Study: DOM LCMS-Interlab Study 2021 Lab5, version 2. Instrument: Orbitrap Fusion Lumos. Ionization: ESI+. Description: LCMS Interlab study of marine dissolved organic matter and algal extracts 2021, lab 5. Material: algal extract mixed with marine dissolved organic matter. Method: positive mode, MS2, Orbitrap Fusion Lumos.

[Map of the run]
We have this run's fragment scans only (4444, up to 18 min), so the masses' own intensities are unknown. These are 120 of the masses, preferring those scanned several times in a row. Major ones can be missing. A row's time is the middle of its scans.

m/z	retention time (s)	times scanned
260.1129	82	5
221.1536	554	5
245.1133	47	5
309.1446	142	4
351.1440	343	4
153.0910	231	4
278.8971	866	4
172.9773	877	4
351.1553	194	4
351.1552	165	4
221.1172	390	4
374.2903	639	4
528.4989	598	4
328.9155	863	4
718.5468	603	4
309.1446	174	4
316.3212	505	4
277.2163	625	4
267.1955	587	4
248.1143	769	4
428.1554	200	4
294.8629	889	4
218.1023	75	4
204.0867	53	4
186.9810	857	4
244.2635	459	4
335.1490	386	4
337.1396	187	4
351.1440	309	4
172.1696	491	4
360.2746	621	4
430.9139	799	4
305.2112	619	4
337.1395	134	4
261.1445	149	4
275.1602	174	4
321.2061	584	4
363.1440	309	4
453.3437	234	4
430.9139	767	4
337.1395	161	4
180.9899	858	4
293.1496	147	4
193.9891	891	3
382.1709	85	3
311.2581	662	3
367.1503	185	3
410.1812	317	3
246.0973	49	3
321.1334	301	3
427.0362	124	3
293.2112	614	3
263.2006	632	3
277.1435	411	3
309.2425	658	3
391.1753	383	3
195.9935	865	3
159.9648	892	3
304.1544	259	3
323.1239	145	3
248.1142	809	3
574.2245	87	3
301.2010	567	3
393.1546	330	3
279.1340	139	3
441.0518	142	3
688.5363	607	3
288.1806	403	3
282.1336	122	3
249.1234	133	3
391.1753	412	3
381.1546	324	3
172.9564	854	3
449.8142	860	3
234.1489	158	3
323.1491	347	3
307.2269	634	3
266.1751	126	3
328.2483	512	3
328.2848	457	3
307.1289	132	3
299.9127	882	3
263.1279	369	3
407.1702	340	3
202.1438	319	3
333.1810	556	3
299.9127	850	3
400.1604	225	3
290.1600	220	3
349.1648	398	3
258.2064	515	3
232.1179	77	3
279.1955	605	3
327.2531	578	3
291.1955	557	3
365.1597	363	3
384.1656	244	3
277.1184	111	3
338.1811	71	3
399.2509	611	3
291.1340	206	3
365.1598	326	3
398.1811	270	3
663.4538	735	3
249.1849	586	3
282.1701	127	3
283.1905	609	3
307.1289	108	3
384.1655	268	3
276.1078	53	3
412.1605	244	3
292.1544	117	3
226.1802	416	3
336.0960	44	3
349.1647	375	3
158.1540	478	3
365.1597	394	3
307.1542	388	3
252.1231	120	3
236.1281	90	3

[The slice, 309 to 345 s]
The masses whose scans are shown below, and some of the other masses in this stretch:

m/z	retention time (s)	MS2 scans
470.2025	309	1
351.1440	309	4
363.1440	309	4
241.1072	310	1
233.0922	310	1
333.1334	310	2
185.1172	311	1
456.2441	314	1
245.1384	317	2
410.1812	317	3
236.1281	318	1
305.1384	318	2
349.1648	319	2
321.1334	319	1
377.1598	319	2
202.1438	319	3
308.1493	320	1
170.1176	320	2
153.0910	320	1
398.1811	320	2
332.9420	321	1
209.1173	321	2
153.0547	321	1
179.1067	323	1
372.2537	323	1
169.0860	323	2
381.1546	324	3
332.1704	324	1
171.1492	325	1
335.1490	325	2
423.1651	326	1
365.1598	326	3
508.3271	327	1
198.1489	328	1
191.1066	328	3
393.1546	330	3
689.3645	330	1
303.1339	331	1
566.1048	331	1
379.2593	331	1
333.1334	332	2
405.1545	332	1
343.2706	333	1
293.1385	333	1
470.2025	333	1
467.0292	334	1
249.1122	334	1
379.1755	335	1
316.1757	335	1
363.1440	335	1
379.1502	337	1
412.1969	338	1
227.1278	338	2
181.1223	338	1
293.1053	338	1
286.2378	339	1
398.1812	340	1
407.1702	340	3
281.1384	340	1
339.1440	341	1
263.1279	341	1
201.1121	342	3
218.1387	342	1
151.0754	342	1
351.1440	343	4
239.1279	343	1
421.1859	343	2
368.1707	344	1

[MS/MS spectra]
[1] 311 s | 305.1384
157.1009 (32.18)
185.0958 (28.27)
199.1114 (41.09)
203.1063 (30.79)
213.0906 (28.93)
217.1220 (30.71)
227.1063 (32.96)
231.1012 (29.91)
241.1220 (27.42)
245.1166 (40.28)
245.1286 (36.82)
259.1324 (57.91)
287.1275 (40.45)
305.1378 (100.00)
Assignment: The ion is C17H21O5+. Confidence 1.00.
Annotated peaks:
157.1009 C12H13+
185.0958 C13H13O+
199.1114 C14H15O+
203.1063 C13H15O2+
213.0906 C14H13O2+
217.1220 C14H17O2+
227.1063 C15H15O2+
231.1012 C14H15O3+
241.1220 C16H17O2+
245.1166 C15H17O3+
259.1324 C16H19O3+
287.1275 C17H19O4+
305.1378 C17H21O5+ (precursor)

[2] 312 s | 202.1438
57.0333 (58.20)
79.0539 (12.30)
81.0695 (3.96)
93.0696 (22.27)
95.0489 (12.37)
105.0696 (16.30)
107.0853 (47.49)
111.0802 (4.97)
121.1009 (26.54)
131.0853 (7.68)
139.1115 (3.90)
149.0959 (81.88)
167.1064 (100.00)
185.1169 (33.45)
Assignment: Ion C10H20NO3+, likely [M+NH4]+ of C10H16O3; structure open. Confidence 0.96.
Possible structures for C10H16O3 [M+NH4]+ (probability):
CC(=O)CCCCC1CCC(=O)O1 (in silico), p=0.17
CC(=O)CCC1CC(=O)OC1(C)C, p=0.03
6,6-dimethyl-5-(2-oxopropyl)oxan-2-one, CC(=O)CC1CCC(=O)OC1(C)C, p=0.03
other, p=0.77
Annotated peaks:
57.0333 C3H5O+
79.0539 C6H7+
93.0696 C7H9+
95.0489 C6H7O+
105.0696 C8H9+
107.0853 C8H11+
111.0802 C7H11O+
121.1009 C9H13+
131.0853 C10H11+
149.0959 C10H13O+
167.1064 C10H15O2+
185.1169 C10H17O3+

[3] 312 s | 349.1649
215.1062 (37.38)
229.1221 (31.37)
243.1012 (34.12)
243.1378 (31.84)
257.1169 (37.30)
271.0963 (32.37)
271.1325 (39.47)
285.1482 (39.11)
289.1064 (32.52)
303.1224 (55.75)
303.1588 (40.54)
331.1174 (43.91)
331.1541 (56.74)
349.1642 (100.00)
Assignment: The ion is C19H25O6+. Confidence 1.00.
Annotated peaks:
215.1062 C14H15O2+
229.1221 C15H17O2+
243.1012 C15H15O3+
243.1378 C16H19O2+
257.1169 C16H17O3+
271.0963 C16H15O4+
271.1325 C17H19O3+
285.1482 C18H21O3+
289.1064 C16H17O5+
303.1224 C17H19O5+
303.1588 C18H23O4+
331.1541 C19H23O5+
349.1642 C19H25O6+ (precursor)

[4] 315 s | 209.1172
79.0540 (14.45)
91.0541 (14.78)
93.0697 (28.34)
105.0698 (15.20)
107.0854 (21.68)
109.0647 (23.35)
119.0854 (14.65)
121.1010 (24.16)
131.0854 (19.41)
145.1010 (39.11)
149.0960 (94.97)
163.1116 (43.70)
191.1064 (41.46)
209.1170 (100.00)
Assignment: The ion is C12H17O3+. Confidence 1.00.
Annotated peaks:
79.0540 C6H7+
91.0541 C7H7+
93.0697 C7H9+
105.0698 C8H9+
107.0854 C8H11+
109.0647 C7H9O+
119.0854 C9H11+
121.1010 C9H13+
131.0854 C10H11+
145.1010 C11H13+
149.0960 C10H13O+
163.1116 C11H15O+
191.1064 C12H15O2+
209.1170 C12H17O3+ (precursor)

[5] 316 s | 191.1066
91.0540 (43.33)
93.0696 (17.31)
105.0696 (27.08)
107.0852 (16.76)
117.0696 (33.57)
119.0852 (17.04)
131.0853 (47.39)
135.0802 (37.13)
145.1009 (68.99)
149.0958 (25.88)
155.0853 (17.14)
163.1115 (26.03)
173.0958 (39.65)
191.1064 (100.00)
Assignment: The ion is C12H15O2+. Confidence 1.00.
Annotated peaks:
91.0540 C7H7+
93.0696 C7H9+
105.0696 C8H9+
107.0852 C8H11+
117.0696 C9H9+
119.0852 C9H11+
131.0853 C10H11+
135.0802 C9H11O+
145.1009 C11H13+
149.0958 C10H13O+
155.0853 C12H11+
163.1115 C11H15O+
173.0958 C12H13O+
191.1064 C12H15O2+ (precursor)

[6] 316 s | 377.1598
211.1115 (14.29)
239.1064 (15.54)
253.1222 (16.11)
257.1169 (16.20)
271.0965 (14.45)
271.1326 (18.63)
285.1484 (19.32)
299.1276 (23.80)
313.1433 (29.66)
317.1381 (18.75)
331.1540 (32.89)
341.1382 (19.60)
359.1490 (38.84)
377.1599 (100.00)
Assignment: Ion C20H25O7+, likely [M+H]+ of C20H24O7; structure open. Confidence 0.73.
Annotated peaks:
211.1115 C15H15O+
239.1064 C16H15O2+
253.1222 C17H17O2+
257.1169 C16H17O3+
271.0965 C16H15O4+
271.1326 C17H19O3+
285.1484 C18H21O3+
299.1276 C18H19O4+
313.1433 C19H21O4+
317.1381 C18H21O5+
331.1540 C19H23O5+
341.1382 C20H21O5+
359.1490 C20H23O6+
377.1599 C20H25O7+ (precursor)

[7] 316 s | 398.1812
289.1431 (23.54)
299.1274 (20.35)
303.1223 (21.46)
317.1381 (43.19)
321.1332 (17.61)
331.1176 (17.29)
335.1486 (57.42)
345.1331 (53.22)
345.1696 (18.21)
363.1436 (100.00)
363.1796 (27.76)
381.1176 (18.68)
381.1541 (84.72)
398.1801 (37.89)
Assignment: The ion is C19H28NO8+. Confidence 1.00.
Annotated peaks:
289.1431 C17H21O4+
299.1274 C18H19O4+
303.1223 C17H19O5+
317.1381 C18H21O5+
321.1332 C17H21O6+
331.1176 C18H19O6+
335.1486 C18H23O6+
345.1331 C19H21O6+
363.1436 C19H23O7+
381.1541 C19H25O8+
398.1801 C19H28NO8+ (precursor)

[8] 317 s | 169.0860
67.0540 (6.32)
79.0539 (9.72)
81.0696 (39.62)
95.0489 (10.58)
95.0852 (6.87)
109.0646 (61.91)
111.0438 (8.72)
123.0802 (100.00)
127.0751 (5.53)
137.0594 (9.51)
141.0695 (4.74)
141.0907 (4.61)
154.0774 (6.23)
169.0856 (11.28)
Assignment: The ion is C9H13O3+. Confidence 1.00.
Annotated peaks:
67.0540 C5H7+
79.0539 C6H7+
81.0696 C6H9+
95.0489 C6H7O+
95.0852 C7H11+
109.0646 C7H9O+
111.0438 C6H7O2+
123.0802 C8H11O+
127.0751 C7H11O2+
137.0594 C8H9O2+
141.0907 C8H13O2+
169.0856 C9H13O3+ (precursor)

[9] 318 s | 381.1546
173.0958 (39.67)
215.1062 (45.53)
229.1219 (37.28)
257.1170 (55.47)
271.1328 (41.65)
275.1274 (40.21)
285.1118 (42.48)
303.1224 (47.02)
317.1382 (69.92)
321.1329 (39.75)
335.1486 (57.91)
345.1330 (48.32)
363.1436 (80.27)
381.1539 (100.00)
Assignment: The ion is C19H25O8+. Confidence 1.00.
Annotated peaks:
173.0958 C12H13O+
215.1062 C14H15O2+
229.1219 C15H17O2+
257.1170 C16H17O3+
271.1328 C17H19O3+
275.1274 C16H19O4+
285.1118 C17H17O4+
303.1224 C17H19O5+
317.1382 C18H21O5+
321.1329 C17H21O6+
335.1486 C18H23O6+
345.1330 C19H21O6+
363.1436 C19H23O7+
381.1539 C19H25O8+ (precursor)

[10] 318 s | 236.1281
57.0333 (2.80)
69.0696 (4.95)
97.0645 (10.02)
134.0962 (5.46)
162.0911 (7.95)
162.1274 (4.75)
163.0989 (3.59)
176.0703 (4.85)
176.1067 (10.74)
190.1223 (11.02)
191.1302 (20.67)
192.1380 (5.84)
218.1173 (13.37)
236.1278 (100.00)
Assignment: The ion is C13H18NO3+. Confidence 1.00.
Annotated peaks:
57.0333 C3H5O+
69.0696 C5H9+
97.0645 C6H9O+
134.0962 C9H12N+
162.0911 C10H12NO+
162.1274 C11H16N+
163.0989 C10H13NO+•
176.0703 C10H10NO2+
176.1067 C11H14NO+
190.1223 C12H16NO+
191.1302 C12H17NO+•
192.1380 C12H18NO+
218.1173 C13H16NO2+
236.1278 C13H18NO3+ (precursor)

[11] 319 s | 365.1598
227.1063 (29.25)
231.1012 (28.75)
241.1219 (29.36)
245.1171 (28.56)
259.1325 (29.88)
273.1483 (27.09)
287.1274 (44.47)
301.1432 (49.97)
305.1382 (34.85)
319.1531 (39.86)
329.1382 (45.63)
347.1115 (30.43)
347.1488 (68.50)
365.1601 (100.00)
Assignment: Ion C19H25O7+, likely [M+H]+ of C19H24O7; structure open. Confidence 0.95.
Annotated peaks:
227.1063 C15H15O2+
231.1012 C14H15O3+
241.1219 C16H17O2+
245.1171 C15H17O3+
259.1325 C16H19O3+
273.1483 C17H21O3+
287.1274 C17H19O4+
301.1432 C18H21O4+
305.1382 C17H21O5+
319.1531 C18H23O5+
329.1382 C19H21O5+
347.1488 C19H23O6+
365.1601 C19H25O7+ (precursor)

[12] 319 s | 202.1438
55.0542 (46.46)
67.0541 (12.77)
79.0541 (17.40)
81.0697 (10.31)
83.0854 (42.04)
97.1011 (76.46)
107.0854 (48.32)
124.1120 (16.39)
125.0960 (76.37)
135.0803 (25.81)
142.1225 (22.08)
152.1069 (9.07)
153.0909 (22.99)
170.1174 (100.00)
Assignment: The ion is C10H20NO3+. Confidence 1.00. Class: Fatty Acyls.
Annotated peaks:
55.0542 C4H7+
67.0541 C5H7+
79.0541 C6H7+
81.0697 C6H9+
83.0854 C6H11+
97.1011 C7H13+
107.0854 C8H11+
124.1120 C8H14N+
125.0960 C8H13O+
135.0803 C9H11O+
142.1225 C8H16NO+
152.1069 C9H14NO+
153.0909 C9H13O2+
170.1174 C9H16NO2+

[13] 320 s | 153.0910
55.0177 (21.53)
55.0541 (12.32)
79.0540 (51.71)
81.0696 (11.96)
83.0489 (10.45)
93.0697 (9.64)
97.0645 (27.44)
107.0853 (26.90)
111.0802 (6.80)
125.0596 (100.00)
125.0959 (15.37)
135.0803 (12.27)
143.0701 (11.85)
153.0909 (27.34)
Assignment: The ion is C9H13O2+. May be an in-source fragment. Confidence 1.00.
Annotated peaks:
55.0177 C3H3O+
55.0541 C4H7+
79.0540 C6H7+
81.0696 C6H9+
83.0489 C5H7O+
93.0697 C7H9+
97.0645 C6H9O+
107.0853 C8H11+
111.0802 C7H11O+
125.0596 C7H9O2+
125.0959 C8H13O+
135.0803 C9H11O+
153.0909 C9H13O2+ (precursor)

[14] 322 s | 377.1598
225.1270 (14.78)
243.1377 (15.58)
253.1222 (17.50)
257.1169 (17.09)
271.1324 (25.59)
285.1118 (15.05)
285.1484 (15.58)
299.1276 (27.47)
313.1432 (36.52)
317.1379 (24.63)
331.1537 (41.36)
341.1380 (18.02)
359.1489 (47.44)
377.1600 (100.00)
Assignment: The ion is C20H25O7+. Confidence 1.00.
Annotated peaks:
225.1270 C16H17O+
243.1377 C16H19O2+
253.1222 C17H17O2+
257.1169 C16H17O3+
271.1324 C17H19O3+
285.1118 C17H17O4+
285.1484 C18H21O3+
299.1276 C18H19O4+
313.1432 C19H21O4+
317.1379 C18H21O5+
331.1537 C19H23O5+
341.1380 C20H21O5+
359.1489 C20H23O6+
377.1600 C20H25O7+ (precursor)

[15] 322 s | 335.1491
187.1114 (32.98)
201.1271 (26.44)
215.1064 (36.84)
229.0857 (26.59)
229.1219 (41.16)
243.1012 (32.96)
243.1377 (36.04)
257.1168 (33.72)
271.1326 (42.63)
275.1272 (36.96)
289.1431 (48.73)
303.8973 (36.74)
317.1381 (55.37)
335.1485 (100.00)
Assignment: The ion is C18H23O6+. Confidence 1.00.
Annotated peaks:
187.1114 C13H15O+
201.1271 C14H17O+
215.1064 C14H15O2+
229.0857 C14H13O3+
229.1219 C15H17O2+
243.1012 C15H15O3+
243.1377 C16H19O2+
257.1168 C16H17O3+
271.1326 C17H19O3+
275.1272 C16H19O4+
289.1431 C17H21O4+
317.1381 C18H21O5+
335.1485 C18H23O6+ (precursor)

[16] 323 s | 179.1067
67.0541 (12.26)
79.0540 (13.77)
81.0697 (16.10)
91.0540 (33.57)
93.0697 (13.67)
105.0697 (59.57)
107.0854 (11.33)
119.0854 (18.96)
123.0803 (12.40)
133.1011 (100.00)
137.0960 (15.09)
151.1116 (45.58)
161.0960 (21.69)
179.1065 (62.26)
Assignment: Level 3: related to the [M+H-2H2O]+ ion of Dihydrojasmonic Acid, CCCCCC1C(=O)CCC1CC(=O)O, with +O -CH2 (+1.9793 Da). Ion formula C11H15O2+. The scaffold is a hypothesis.
Annotated peaks:
67.0541 C5H7+
79.0540 C6H7+
81.0697 C6H9+
91.0540 C7H7+
93.0697 C7H9+
105.0697 C8H9+
107.0854 C8H11+
119.0854 C9H11+
123.0803 C8H11O+
133.1011 C10H13+
137.0960 C9H13O+
151.1116 C10H15O+
161.0960 C11H13O+
179.1065 C11H15O2+ (precursor)

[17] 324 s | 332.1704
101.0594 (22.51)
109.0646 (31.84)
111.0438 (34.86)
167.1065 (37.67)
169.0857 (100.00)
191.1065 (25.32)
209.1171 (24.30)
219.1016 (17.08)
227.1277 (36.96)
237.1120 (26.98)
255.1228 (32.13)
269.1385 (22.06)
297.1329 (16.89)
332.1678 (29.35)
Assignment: Ion C15H26NO7+, likely [M+NH4]+ of C15H22O7; structure open. Confidence 0.91.
Annotated peaks:
101.0594 C5H9O2+
109.0646 C7H9O+
111.0438 C6H7O2+
167.1065 C10H15O2+
169.0857 C9H13O3+
191.1065 C12H15O2+
209.1171 C12H17O3+
219.1016 C13H15O3+
227.1277 C12H19O4+
237.1120 C13H17O4+
255.1228 C13H19O5+
269.1385 C14H21O5+
297.1329 C15H21O6+
332.1678 C15H26NO7+ (precursor)

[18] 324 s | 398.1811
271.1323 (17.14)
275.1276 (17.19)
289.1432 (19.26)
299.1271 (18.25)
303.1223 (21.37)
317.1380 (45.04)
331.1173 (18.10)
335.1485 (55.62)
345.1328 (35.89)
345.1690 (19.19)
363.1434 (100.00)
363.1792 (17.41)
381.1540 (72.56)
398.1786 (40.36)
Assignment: Ion C19H28NO8+, likely [M+NH4]+ of C19H24O8; structure open. Confidence 0.97.
Annotated peaks:
271.1323 C17H19O3+
275.1276 C16H19O4+
289.1432 C17H21O4+
299.1271 C18H19O4+
303.1223 C17H19O5+
317.1380 C18H21O5+
331.1173 C18H19O6+
335.1485 C18H23O6+
345.1328 C19H21O6+
363.1434 C19H23O7+
381.1540 C19H25O8+
398.1786 C19H28NO8+ (precursor)

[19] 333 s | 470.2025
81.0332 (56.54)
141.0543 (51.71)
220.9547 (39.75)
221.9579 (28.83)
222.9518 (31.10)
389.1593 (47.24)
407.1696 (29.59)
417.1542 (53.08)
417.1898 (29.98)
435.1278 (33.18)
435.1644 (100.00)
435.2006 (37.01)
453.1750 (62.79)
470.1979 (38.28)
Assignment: Ion C22H32NO10+, likely [M+NH4]+ of C22H28O10; structure open. Confidence 0.98.
Annotated peaks:
81.0332 C5H5O+
141.0543 C7H9O3+
389.1593 C21H25O7+
407.1696 C21H27O8+
417.1542 C22H25O8+
435.1644 C22H27O9+
453.1750 C22H29O10+
470.1979 C22H32NO10+ (precursor)

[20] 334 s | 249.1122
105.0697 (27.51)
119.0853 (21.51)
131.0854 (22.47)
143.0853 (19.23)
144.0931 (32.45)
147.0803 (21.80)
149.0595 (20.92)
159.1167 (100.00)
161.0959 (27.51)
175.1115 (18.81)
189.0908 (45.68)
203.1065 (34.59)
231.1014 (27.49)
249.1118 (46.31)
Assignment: The ion is C14H17O4+. Confidence 1.00.
Annotated peaks:
105.0697 C8H9+
119.0853 C9H11+
131.0854 C10H11+
143.0853 C11H11+
144.0931 C11H12+•
147.0803 C10H11O+
149.0595 C9H9O2+
159.1167 C12H15+
161.0959 C11H13O+
175.1115 C12H15O+
189.0908 C12H13O2+
203.1065 C13H15O2+
231.1014 C14H15O3+
249.1118 C14H17O4+ (precursor)

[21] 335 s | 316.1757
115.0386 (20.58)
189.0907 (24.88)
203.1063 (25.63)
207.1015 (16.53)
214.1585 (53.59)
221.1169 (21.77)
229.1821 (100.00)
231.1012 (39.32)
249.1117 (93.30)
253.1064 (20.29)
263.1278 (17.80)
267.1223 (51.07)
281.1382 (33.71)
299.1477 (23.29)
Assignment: Ion C15H26NO6+, likely [M+NH4]+ of C15H22O6; structure open. Confidence 0.92.
Annotated peaks:
115.0386 C5H7O3+
189.0907 C12H13O2+
203.1063 C13H15O2+
207.1015 C12H15O3+
221.1169 C13H17O3+
231.1012 C14H15O3+
249.1117 C14H17O4+
253.1064 C13H17O5+
263.1278 C15H19O4+
267.1223 C14H19O5+
281.1382 C15H21O5+
299.1477 C15H23O6+

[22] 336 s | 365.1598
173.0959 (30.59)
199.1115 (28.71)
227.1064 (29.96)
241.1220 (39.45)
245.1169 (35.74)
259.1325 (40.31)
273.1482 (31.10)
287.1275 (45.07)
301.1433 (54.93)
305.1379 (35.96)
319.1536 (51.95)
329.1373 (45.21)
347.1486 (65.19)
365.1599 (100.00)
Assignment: The ion is C19H25O7+. Confidence 1.00.
Annotated peaks:
173.0959 C12H13O+
199.1115 C14H15O+
227.1064 C15H15O2+
241.1220 C16H17O2+
245.1169 C15H17O3+
259.1325 C16H19O3+
273.1482 C17H21O3+
287.1275 C17H19O4+
301.1433 C18H21O4+
305.1379 C17H21O5+
319.1536 C18H23O5+
329.1373 C19H21O5+
347.1486 C19H23O6+
365.1599 C19H25O7+ (precursor)

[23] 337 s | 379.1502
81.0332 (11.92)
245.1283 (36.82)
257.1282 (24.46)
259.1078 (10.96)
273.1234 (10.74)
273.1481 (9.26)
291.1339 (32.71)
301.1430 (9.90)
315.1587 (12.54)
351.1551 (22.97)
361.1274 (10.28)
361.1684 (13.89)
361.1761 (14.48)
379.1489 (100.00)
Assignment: Tentative composition C18H23N2O7+. A better scan would help confirm this. Confidence 0.87.
Annotated peaks:
81.0332 C5H5O+
245.1283 C14H17N2O2+
257.1282 C15H17N2O2+
259.1078 C14H15N2O3+
273.1234 C15H17N2O3+
273.1481 C17H21O3+
291.1339 C15H19N2O4+
351.1551 C17H23N2O6+
379.1489 C18H23N2O7+ (precursor)

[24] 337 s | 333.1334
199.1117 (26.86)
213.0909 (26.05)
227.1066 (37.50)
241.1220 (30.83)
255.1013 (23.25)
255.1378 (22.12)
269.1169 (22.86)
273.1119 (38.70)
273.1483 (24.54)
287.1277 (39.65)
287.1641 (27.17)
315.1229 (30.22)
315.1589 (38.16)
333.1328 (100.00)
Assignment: The ion is C18H21O6+. Confidence 0.99.
Annotated peaks:
199.1117 C14H15O+
213.0909 C14H13O2+
227.1066 C15H15O2+
241.1220 C16H17O2+
255.1013 C16H15O3+
255.1378 C17H19O2+
269.1169 C17H17O3+
273.1119 C16H17O4+
287.1277 C17H19O4+
315.1229 C18H19O5+
333.1328 C18H21O6+ (precursor)

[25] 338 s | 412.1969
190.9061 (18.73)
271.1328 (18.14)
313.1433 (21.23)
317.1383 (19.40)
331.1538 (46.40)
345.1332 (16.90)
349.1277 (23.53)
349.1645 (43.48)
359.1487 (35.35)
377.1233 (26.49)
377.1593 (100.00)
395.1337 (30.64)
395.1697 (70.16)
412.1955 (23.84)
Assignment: Ion C20H30NO8+, likely [M+NH4]+ of C20H26O8; structure open. Confidence 0.96.
Annotated peaks:
271.1328 C17H19O3+
313.1433 C19H21O4+
317.1383 C18H21O5+
331.1538 C19H23O5+
345.1332 C19H21O6+
349.1277 C18H21O7+
349.1645 C19H25O6+
359.1487 C20H23O6+
377.1593 C20H25O7+
395.1697 C20H27O8+
412.1955 C20H30NO8+ (precursor)

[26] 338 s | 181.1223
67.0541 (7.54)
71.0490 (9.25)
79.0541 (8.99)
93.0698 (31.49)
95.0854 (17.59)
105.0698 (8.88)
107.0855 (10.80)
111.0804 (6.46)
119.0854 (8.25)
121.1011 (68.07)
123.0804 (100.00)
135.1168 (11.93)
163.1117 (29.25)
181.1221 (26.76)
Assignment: The ion is C11H17O2+. Confidence 1.00.
Annotated peaks:
67.0541 C5H7+
71.0490 C4H7O+
79.0541 C6H7+
93.0698 C7H9+
95.0854 C7H11+
105.0698 C8H9+
107.0855 C8H11+
111.0804 C7H11O+
119.0854 C9H11+
121.1011 C9H13+
123.0804 C8H11O+
135.1168 C10H15+
163.1117 C11H15O+
181.1221 C11H17O2+ (precursor)

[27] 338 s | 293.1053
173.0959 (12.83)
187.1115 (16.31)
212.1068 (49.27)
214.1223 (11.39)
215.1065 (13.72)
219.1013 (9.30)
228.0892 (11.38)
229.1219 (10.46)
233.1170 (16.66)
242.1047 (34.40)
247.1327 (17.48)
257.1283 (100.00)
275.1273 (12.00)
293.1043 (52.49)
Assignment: Ion C15H18ClN2O2+, likely [M+H]+ of C15H17ClN2O2; structure open. Confidence 0.73.
Annotated peaks:
173.0959 C12H13O+
187.1115 C13H15O+
212.1068 C14H14NO+
214.1223 C14H16NO+
215.1065 C14H15O2+
229.1219 C15H17O2+
257.1283 C15H17N2O2+
293.1043 C15H18ClN2O2+ (precursor)

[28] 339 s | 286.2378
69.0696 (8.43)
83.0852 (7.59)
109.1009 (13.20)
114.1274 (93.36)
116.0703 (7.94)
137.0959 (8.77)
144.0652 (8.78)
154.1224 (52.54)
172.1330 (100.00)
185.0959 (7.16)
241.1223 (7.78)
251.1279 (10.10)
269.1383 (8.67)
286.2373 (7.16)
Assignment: The ion is C16H32NO3+. Confidence 0.99.
Annotated peaks:
69.0696 C5H9+
83.0852 C6H11+
109.1009 C8H13+
114.1274 C7H16N+
116.0703 C5H10NO2+
137.0959 C9H13O+
144.0652 C6H10NO3+
154.1224 C9H16NO+
172.1330 C9H18NO2+
286.2373 C16H32NO3+ (precursor)

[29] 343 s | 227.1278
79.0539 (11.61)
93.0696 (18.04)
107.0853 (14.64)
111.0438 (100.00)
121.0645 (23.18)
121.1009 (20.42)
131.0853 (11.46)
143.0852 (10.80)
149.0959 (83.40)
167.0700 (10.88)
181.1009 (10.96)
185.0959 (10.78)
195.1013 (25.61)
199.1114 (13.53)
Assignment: Ion C12H19O4+, likely [M+H]+ of C12H18O4; structure open. Confidence 0.86.
Annotated peaks:
79.0539 C6H7+
93.0696 C7H9+
107.0853 C8H11+
111.0438 C6H7O2+
121.0645 C8H9O+
121.1009 C9H13+
131.0853 C10H11+
143.0852 C11H11+
149.0959 C10H13O+
167.0700 C9H11O3+
195.1013 C11H15O3+

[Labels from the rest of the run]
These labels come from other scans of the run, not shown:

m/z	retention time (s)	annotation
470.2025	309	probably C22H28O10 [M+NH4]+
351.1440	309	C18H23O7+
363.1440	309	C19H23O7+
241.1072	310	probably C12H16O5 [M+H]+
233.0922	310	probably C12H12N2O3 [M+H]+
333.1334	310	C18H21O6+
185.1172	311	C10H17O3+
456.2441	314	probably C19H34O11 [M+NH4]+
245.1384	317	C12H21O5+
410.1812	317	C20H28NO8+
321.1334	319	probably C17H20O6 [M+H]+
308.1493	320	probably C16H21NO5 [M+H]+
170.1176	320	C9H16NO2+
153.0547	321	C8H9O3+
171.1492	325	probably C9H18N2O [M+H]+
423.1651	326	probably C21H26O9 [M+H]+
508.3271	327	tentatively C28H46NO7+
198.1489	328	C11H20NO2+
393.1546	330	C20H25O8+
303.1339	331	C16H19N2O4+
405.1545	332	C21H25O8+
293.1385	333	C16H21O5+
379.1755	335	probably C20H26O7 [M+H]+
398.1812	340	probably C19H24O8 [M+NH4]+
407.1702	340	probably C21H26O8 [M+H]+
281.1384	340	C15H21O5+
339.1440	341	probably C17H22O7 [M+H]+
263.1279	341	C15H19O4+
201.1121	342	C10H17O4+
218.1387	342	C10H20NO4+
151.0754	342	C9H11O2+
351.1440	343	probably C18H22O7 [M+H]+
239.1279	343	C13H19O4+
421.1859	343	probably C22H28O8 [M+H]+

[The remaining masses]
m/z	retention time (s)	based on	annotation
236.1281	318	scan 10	C13H18NO3+
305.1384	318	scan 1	C17H21O5+
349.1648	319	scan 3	C19H25O6+
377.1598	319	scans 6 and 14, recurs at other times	probably C20H24O7 [M+H]+ (perhaps background, or a peak's tail)
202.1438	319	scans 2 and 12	probably C10H16O3 [M+NH4]+
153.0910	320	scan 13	C9H13O2+
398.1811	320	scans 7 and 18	probably C19H24O8 [M+NH4]+
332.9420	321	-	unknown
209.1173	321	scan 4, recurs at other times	C12H17O3+ (perhaps background, or a peak's tail)
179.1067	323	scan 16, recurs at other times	C11H15O2+ (perhaps background, or a peak's tail)
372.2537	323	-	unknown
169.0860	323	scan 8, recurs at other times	C9H13O3+ (perhaps background, or a peak's tail)
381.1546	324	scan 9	C19H25O8+
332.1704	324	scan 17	probably C15H22O7 [M+NH4]+
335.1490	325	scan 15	C18H23O6+
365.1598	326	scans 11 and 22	probably C19H24O7 [M+H]+
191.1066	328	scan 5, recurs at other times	C12H15O2+ (perhaps background, or a peak's tail)
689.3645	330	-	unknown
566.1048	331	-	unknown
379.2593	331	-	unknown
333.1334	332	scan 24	C18H21O6+
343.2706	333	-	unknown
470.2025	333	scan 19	probably C22H28O10 [M+NH4]+
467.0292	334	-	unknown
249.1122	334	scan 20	C14H17O4+
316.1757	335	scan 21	probably C15H22O6 [M+NH4]+
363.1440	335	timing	probably [M+H-H2O]+ of the molecule that gives 398.1812 (C19H24O8)
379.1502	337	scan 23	tentatively C18H23N2O7+
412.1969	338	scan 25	probably C20H26O8 [M+NH4]+
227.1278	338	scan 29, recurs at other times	probably C12H18O4 [M+H]+ (perhaps background, or a peak's tail)
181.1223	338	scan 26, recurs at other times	C11H17O2+ (perhaps background, or a peak's tail)
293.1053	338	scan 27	probably C15H17ClN2O2 [M+H]+
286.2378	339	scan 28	C16H32NO3+
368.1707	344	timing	probably [M+NH4]+ of the molecule that gives 351.1440 (C18H22O7)

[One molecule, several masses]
- At 340 s, 2 masses probably come from one molecule, C19H24O8: 398.1812 [M+NH4]+ and 363.1440 [M+H-H2O]+.
- At 343 s, 2 masses probably come from one molecule, C18H22O7: 351.1440 [M+H]+ and 368.1707 [M+NH4]+.